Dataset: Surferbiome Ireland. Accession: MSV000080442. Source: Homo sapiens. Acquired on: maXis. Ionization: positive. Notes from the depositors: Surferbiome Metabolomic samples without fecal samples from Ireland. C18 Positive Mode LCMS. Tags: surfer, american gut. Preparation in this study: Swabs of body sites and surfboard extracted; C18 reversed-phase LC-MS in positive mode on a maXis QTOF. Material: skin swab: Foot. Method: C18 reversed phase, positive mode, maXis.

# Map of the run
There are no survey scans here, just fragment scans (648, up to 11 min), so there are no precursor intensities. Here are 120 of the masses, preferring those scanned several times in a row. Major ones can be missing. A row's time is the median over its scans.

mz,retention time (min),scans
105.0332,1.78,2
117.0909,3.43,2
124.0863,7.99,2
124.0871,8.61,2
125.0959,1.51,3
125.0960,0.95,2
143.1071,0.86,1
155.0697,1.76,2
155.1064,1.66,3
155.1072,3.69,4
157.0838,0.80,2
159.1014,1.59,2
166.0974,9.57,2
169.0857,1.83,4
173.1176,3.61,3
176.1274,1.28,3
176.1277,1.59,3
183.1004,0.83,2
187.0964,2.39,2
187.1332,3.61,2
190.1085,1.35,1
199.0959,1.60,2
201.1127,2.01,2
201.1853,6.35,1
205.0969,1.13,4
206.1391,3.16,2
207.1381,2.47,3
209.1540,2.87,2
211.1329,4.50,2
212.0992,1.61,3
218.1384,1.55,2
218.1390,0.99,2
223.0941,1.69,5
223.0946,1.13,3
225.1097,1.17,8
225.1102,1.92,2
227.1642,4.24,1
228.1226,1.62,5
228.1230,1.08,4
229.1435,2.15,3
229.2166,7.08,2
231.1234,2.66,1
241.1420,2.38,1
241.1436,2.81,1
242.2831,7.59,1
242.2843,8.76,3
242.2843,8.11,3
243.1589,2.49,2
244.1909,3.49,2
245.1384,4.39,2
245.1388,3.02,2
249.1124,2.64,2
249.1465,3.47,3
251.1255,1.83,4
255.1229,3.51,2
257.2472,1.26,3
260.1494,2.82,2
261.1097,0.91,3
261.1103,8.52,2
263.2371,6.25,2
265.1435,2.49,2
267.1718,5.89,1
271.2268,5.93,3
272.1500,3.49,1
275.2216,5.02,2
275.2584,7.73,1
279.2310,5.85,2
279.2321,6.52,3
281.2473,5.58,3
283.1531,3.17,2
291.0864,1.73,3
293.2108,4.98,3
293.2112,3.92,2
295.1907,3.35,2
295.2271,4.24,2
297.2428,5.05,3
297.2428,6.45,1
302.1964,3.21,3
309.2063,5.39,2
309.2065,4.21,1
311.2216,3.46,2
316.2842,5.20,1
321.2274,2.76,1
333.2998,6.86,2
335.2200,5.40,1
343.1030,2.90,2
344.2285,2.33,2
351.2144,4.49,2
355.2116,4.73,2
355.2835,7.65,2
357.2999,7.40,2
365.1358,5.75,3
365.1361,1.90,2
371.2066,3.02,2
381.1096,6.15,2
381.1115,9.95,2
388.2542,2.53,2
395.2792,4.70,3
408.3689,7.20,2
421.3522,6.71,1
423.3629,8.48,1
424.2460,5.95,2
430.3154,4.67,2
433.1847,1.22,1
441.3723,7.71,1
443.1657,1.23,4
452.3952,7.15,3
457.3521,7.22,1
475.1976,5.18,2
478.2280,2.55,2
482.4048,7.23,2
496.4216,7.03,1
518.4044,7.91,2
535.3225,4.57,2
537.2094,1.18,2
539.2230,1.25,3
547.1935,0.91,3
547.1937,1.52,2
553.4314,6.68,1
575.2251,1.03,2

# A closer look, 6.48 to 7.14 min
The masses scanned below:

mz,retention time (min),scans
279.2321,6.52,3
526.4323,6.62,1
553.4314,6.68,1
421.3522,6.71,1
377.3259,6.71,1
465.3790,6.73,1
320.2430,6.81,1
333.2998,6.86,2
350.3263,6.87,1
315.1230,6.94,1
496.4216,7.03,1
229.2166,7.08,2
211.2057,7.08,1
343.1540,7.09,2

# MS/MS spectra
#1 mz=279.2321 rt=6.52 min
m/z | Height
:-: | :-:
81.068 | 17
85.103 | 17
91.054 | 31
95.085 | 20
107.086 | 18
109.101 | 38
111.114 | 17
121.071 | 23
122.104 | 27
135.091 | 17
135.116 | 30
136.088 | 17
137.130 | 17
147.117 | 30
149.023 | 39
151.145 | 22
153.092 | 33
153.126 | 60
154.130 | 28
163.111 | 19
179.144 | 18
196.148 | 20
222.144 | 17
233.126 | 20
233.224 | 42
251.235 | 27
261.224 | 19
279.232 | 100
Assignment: Composition C18H31O2+; not identified further. A better scan would help confirm this.

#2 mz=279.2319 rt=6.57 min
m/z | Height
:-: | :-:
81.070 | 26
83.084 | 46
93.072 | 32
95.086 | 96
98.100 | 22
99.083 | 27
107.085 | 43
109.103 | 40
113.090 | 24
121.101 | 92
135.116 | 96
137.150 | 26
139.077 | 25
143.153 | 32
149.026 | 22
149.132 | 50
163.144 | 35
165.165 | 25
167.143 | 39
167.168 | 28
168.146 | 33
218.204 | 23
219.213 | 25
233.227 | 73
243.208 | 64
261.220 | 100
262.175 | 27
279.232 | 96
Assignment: Composition C18H31O2+; not identified further.

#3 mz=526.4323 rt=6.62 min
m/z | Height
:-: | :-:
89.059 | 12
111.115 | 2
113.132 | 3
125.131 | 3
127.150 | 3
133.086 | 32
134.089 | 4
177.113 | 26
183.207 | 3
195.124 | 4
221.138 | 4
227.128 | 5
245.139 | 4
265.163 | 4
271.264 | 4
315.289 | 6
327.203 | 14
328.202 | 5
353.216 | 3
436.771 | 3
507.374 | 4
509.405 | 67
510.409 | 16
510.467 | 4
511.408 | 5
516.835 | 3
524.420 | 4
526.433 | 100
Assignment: Likely formula C27H56O8 ([M+NH4]+, ion C27H60NO8+).
Ranked candidates for C27H56O8 [M+NH4]+:
- CCCCCCCCCCCCCOCCOCCOCCOCCOCCOCCOCCO 0.11
- CC(C)CCCCCCCCCCOCCOCCOCCOCCOCCOCCOCCO 0.11
- something else 0.78
Fragment ions:
- m/z 227.128 C12H19O4+
- m/z 245.139 C12H21O5+
- m/z 265.163 C12H25O6+
- m/z 271.264 C17H35O2+
- m/z 327.203 C14H31O8+
- m/z 509.405 C27H57O8+
- m/z 526.433 precursor

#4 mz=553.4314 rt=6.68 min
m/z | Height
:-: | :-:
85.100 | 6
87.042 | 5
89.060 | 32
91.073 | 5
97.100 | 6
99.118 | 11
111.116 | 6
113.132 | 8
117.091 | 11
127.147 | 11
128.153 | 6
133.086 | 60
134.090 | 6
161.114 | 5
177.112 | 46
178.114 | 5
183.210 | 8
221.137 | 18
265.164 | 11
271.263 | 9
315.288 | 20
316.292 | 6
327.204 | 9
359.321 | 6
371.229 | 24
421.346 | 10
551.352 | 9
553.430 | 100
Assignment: Likely formula C29H60O9 ([M+H]+, ion C29H61O9+). Likely class: Organooxygen compounds.
Ranked candidates for C29H60O9 [M+H]+:
- CCCCCCCCCCCCCOCCOCCOCCOCCOCCOCCOCCOCCO 0.36
- CC(C)CCCCCCCCCCOCCOCCOCCOCCOCCOCCOCCOCCO 0.05
- something else 0.59
Fragment ions:
- m/z 89.060 C4H9O2+
- m/z 111.116 C8H15+
- m/z 113.132 C8H17+
- m/z 117.091 C6H13O2+
- m/z 127.147 C9H19+
- m/z 133.086 C6H13O3+
- m/z 177.112 C8H17O4+
- m/z 183.210 C13H27+
- m/z 221.137 C10H21O5+
- m/z 265.164 C12H25O6+
- m/z 271.263 C17H35O2+
- m/z 315.288 C19H39O3+
- m/z 371.229 C16H35O9+
- m/z 553.430 precursor

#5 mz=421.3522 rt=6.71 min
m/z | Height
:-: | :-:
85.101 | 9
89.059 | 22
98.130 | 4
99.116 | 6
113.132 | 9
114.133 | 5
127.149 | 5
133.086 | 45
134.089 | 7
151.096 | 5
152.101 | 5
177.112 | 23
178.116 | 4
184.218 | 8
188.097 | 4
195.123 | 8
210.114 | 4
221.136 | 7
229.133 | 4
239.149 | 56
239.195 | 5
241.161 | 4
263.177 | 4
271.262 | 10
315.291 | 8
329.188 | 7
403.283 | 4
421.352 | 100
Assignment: Likely formula C23H48O6 ([M+H]+, ion C23H49O6+).
Ranked candidates for C23H48O6 [M+H]+:
- 2-[2-[2-[2-(2-tridecoxyethoxy)ethoxy]ethoxy]ethoxy]ethanol, CCCCCCCCCCCCCOCCOCCOCCOCCOCCO 0.46
- CC(C)CC(C)CC(C)CC(C)COCCOCCOCCOCCOCCO 0.04
- CC(C)CC(C)CCCC(C)CCOCCOCCOCCOCCOCCO 0.03
- something else 0.47
Fragment ions:
- m/z 85.101 C6H13+
- m/z 99.116 C7H15+
- m/z 113.132 C8H17+
- m/z 151.096 C6H15O4+
- m/z 195.123 C8H19O5+
- m/z 239.149 C10H23O6+
- m/z 271.262 C17H35O2+
- m/z 315.291 C19H39O3+
- m/z 421.352 precursor

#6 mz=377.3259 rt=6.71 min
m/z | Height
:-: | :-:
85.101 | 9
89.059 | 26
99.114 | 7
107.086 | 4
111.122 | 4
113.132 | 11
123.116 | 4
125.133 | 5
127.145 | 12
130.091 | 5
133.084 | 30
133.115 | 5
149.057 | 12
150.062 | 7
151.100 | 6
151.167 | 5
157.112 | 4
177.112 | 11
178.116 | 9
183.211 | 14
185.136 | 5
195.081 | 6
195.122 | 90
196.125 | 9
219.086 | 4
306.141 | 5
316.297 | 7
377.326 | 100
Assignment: Likely formula C21H44O5 ([M+H]+, ion C21H45O5+). A better scan would help confirm this.
Ranked candidates for C21H44O5 [M+H]+:
- 2-[2-[2-(2-tridecoxyethoxy)ethoxy]ethoxy]ethanol, CCCCCCCCCCCCCOCCOCCOCCOCCO 0.30
- 2-[2-[2-(2-tridecan-7-yloxyethoxy)ethoxy]ethoxy]ethanol, CCCCCCC(CCCCCC)OCCOCCOCCOCCO 0.05
- 2-[2-[2-(2-tridecan-6-yloxyethoxy)ethoxy]ethoxy]ethanol, CCCCCCCC(CCCCC)OCCOCCOCCOCCO 0.05
- 2-[2-[2-(2-tridecan-5-yloxyethoxy)ethoxy]ethoxy]ethanol, CCCCCCCCC(CCCC)OCCOCCOCCOCCO 0.04
- 1-[2-[2-[2-(2-hexoxyethoxy)ethoxy]ethoxy]ethoxy]heptane, CCCCCCCOCCOCCOCCOCCOCCCCCC 0.04
- something else 0.52
Fragment ions:
- m/z 85.101 C6H13+
- m/z 107.086 C8H11+
- m/z 113.132 C8H17+
- m/z 123.116 C9H15+
- m/z 125.133 C9H17+
- m/z 183.211 C13H27+
- m/z 195.122 C8H19O5+
- m/z 377.326 precursor

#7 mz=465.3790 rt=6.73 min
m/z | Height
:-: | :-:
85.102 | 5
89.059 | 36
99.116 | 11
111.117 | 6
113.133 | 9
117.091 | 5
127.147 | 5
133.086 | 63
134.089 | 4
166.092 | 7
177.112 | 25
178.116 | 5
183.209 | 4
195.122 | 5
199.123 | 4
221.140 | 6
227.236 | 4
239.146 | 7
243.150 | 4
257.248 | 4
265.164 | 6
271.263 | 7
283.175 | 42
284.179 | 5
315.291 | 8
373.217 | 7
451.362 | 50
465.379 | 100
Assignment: Likely formula C25H52O7 ([M+H]+, ion C25H53O7+).
Ranked candidates for C25H52O7 [M+H]+:
- CCCCCCCCCCCCCOCCOCCOCCOCCOCCOCCO 0.34
- CC(C)CCCCCCCCCCOCCOCCOCCOCCOCCOCCO 0.13
- something else 0.53
Fragment ions:
- m/z 85.102 C6H13+
- m/z 99.116 C7H15+
- m/z 111.117 C8H15+
- m/z 113.133 C8H17+
- m/z 117.091 C6H13O2+
- m/z 195.122 C8H19O5+
- m/z 227.236 C15H31O+
- m/z 257.248 C16H33O2+
- m/z 265.164 C12H25O6+
- m/z 271.263 C17H35O2+
- m/z 283.175 C12H27O7+
- m/z 315.291 C19H39O3+
- m/z 451.362 C24H51O7+
- m/z 465.379 precursor

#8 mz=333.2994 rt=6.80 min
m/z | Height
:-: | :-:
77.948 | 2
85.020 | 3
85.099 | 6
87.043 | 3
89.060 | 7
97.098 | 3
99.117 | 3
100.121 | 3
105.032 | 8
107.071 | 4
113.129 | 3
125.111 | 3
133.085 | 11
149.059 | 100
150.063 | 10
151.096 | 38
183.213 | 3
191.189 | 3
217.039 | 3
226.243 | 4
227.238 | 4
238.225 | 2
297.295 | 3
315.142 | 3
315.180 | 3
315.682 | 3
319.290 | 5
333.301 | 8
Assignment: Composition C19H41O4+; not identified further. A better scan would help confirm this.

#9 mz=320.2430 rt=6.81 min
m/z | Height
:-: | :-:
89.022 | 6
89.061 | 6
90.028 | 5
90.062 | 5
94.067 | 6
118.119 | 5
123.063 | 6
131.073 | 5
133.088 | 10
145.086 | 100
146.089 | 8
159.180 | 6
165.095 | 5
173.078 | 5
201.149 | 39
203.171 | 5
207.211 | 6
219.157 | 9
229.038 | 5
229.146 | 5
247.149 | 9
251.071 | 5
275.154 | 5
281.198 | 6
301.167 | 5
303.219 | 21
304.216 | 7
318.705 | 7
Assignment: Tentative composition C16H34NO5+. This ion alone may not settle the call.
Fragment ions:
- m/z 145.086 C7H13O3+
- m/z 201.149 C11H21O3+
- m/z 207.211 C15H27+

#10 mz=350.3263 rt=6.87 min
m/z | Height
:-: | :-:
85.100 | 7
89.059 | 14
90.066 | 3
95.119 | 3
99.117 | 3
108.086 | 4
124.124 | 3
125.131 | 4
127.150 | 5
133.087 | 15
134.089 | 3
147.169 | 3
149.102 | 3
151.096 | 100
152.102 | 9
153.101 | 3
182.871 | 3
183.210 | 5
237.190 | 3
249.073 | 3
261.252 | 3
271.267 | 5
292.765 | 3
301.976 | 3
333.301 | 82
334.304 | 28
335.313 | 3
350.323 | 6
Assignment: [M+NH4]+ of C19H40O4; a weak lead is 2-[2-(2-tridecoxyethoxy)ethoxy]ethanol, CCCCCCCCCCCCCOCCOCCOCCO or something close to it. A better scan would help confirm this.
Fragment ions:
- m/z 151.096 C6H15O4+
- m/z 183.210 C13H27+
- m/z 333.301 C19H41O4+
- m/z 350.323 precursor

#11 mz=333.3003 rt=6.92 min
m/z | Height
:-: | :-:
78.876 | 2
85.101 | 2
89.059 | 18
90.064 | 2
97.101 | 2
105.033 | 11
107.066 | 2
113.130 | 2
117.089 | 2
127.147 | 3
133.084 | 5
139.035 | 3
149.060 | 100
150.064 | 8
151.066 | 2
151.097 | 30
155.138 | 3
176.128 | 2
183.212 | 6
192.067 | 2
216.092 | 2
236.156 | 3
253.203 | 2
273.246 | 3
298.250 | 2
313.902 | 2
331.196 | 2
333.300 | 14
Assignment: Appears at about the same time as scan 10, and together they fit one molecule, C19H40O4, as [M+NH4]+ there and [M+H]+ here. That would make the ion C19H41O4+.

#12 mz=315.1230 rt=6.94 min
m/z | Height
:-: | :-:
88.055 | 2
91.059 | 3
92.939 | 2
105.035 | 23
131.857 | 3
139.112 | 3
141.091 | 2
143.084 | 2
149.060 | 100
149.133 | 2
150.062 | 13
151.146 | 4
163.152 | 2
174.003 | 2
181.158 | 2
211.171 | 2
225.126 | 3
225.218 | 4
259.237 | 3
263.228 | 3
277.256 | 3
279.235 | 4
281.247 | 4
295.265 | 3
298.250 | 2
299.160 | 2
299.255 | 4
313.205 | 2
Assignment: Likely formula C18H18O5 ([M+H]+, ion C18H19O5+). A better scan would help confirm this.
Ranked candidates for C18H18O5 [M+H]+:
- Diethylene glycol dibenzoate, O=C(OCCOCCOC(=O)c1ccccc1)c1ccccc1 0.28
- something else 0.72
Fragment ions:
- m/z 149.060 C9H9O2+

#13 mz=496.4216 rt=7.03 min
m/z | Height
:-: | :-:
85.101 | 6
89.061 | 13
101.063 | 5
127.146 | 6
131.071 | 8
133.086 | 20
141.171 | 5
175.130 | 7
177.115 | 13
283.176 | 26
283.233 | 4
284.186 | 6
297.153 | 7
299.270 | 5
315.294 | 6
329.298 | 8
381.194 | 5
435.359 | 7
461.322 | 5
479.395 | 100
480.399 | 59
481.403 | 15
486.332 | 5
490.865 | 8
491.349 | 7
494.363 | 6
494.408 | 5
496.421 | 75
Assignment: Tentative composition C26H58NO7+. A better scan would help confirm this.
Ranked candidates for C26H54O7 [M+NH4]+:
- 3,6,9,12,15,18-Hexaoxadotriacontan-1-ol, CCCCCCCCCCCCCCOCCOCCOCCOCCOCCOCCO 0.24
- something else 0.76
Fragment ions:
- m/z 85.101 C6H13+
- m/z 131.071 C6H11O3+
- m/z 283.176 C12H27O7+
- m/z 479.395 C26H55O7+
- m/z 496.421 precursor

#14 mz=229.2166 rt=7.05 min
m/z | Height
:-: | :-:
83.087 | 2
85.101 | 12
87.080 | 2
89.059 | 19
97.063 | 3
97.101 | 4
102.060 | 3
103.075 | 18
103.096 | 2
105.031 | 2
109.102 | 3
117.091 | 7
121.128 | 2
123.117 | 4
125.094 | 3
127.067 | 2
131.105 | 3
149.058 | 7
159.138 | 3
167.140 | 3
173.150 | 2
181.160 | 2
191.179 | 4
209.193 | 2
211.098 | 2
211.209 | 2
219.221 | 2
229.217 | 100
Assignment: Probably FA 14:0, C14H28O2, as [M+H]+.
Fragment ions:
- m/z 85.101 C6H13+
- m/z 87.080 C5H11O+
- m/z 97.101 C7H13+
- m/z 103.075 C5H11O2+
- m/z 109.102 C8H13+
- m/z 117.091 C6H13O2+
- m/z 123.117 C9H15+
- m/z 159.138 C9H19O2+
- m/z 229.217 precursor

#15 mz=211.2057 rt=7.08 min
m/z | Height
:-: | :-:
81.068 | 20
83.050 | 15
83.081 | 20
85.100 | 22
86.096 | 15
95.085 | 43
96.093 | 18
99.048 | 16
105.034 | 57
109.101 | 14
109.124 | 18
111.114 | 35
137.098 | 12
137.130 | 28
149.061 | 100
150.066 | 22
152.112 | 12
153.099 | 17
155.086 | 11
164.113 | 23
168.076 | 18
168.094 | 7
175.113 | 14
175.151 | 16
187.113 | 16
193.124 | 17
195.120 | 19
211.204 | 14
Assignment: By mass alone: 109.101 C8H13+, 95.085 C7H11+, 85.100 C6H13+. Formula: undetermined. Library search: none.

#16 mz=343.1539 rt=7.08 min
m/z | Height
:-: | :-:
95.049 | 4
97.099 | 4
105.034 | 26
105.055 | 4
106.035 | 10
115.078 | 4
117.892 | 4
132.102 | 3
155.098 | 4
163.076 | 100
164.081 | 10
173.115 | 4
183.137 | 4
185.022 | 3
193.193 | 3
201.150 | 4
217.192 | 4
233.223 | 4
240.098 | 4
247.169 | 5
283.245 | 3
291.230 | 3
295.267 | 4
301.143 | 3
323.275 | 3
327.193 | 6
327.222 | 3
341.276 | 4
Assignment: [M+H]+ of C20H22O5; best candidate, uncertain: Di(propylene glycol) dibenzoate, CC(COCC(C)OC(=O)c1ccccc1)OC(=O)c1ccccc1.
Ranked candidates for C20H22O5 [M+H]+:
- Di(propylene glycol) dibenzoate, CC(COCC(C)OC(=O)c1ccccc1)OC(=O)c1ccccc1 0.54
- 2-(2-benzoyloxypropoxy)propyl benzoate, CC(COC(=O)c1ccccc1)OCC(C)OC(=O)c1ccccc1 0.08
- 3-(3-benzoyloxypropoxy)propyl benzoate, O=C(OCCCOCCCOC(=O)c1ccccc1)c1ccccc1 0.06
- something else 0.32
Fragment ions:
- m/z 105.034 C7H5O+
- m/z 163.076 C10H11O2+

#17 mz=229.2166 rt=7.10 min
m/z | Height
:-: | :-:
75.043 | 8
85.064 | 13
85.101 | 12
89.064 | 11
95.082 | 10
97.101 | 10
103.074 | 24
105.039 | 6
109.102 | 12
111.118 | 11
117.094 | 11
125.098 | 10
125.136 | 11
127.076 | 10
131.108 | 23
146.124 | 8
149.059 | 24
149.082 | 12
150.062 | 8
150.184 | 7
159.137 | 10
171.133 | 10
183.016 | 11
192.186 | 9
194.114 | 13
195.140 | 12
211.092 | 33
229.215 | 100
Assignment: Composition C14H29O2+; not identified further. Much of the strong signal is not assigned to this ion.

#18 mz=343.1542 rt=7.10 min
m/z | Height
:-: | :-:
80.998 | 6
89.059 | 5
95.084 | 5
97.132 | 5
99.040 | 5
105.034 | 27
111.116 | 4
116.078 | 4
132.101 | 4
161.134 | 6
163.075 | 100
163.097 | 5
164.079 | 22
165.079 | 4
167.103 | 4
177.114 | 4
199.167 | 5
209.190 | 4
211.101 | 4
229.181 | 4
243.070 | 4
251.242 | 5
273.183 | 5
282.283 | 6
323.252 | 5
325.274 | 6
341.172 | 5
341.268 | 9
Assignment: [M+H]+ of C20H22O5; best candidate, uncertain: Di(propylene glycol) dibenzoate, CC(COCC(C)OC(=O)c1ccccc1)OC(=O)c1ccccc1.
Ranked candidates for C20H22O5 [M+H]+:
- Di(propylene glycol) dibenzoate, CC(COCC(C)OC(=O)c1ccccc1)OC(=O)c1ccccc1 0.63
- 2-(2-benzoyloxypropoxy)propyl benzoate, CC(COC(=O)c1ccccc1)OCC(C)OC(=O)c1ccccc1 0.09
- 3-(3-benzoyloxypropoxy)propyl benzoate, O=C(OCCCOCCCOC(=O)c1ccccc1)c1ccccc1 0.06
- something else 0.22
Fragment ions:
- m/z 80.998 C4HO2+
- m/z 105.034 C7H5O+
- m/z 111.116 C8H15+
- m/z 163.075 C10H11O2+
- m/z 163.097 C7H15O4+

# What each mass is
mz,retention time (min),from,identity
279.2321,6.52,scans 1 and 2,probably C18H31O2+
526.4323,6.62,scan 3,probably C27H56O8 [M+NH4]+
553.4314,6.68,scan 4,probably C29H60O9 [M+H]+
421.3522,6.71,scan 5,probably C23H48O6 [M+H]+
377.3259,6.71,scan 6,probably C21H44O5 [M+H]+
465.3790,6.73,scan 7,probably C25H52O7 [M+H]+
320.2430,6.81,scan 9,tentatively C16H34NO5+
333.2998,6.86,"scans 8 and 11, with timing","probably [M+H]+ of the molecule that gives 350.3263 (tentatively 2-[2-(2-tridecoxyethoxy)ethoxy]ethanol or an isomer), usually a lab contaminant"
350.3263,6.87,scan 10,"tentatively 2-[2-(2-tridecoxyethoxy)ethoxy]ethanol or an isomer, C19H40O4 [M+NH4]+, usually a lab contaminant"
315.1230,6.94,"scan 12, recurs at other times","probably C18H18O5 [M+H]+ (perhaps background, or a peak's tail)"
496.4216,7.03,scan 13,tentatively C26H58NO7+
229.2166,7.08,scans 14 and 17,"likely FA 14:0, C14H28O2 [M+H]+"
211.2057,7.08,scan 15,no label
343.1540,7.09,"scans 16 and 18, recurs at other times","tentatively Di(propylene glycol) dibenzoate, C20H22O5 [M+H]+, usually a lab contaminant (perhaps background, or a peak's tail)"

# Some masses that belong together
- At 6.87 min, 2 masses probably come from one molecule, tentatively 2-[2-(2-tridecoxyethoxy)ethoxy]ethanol or an isomer (C19H40O4), usually a lab contaminant: 350.3263 [M+NH4]+ and 333.2998 [M+H]+.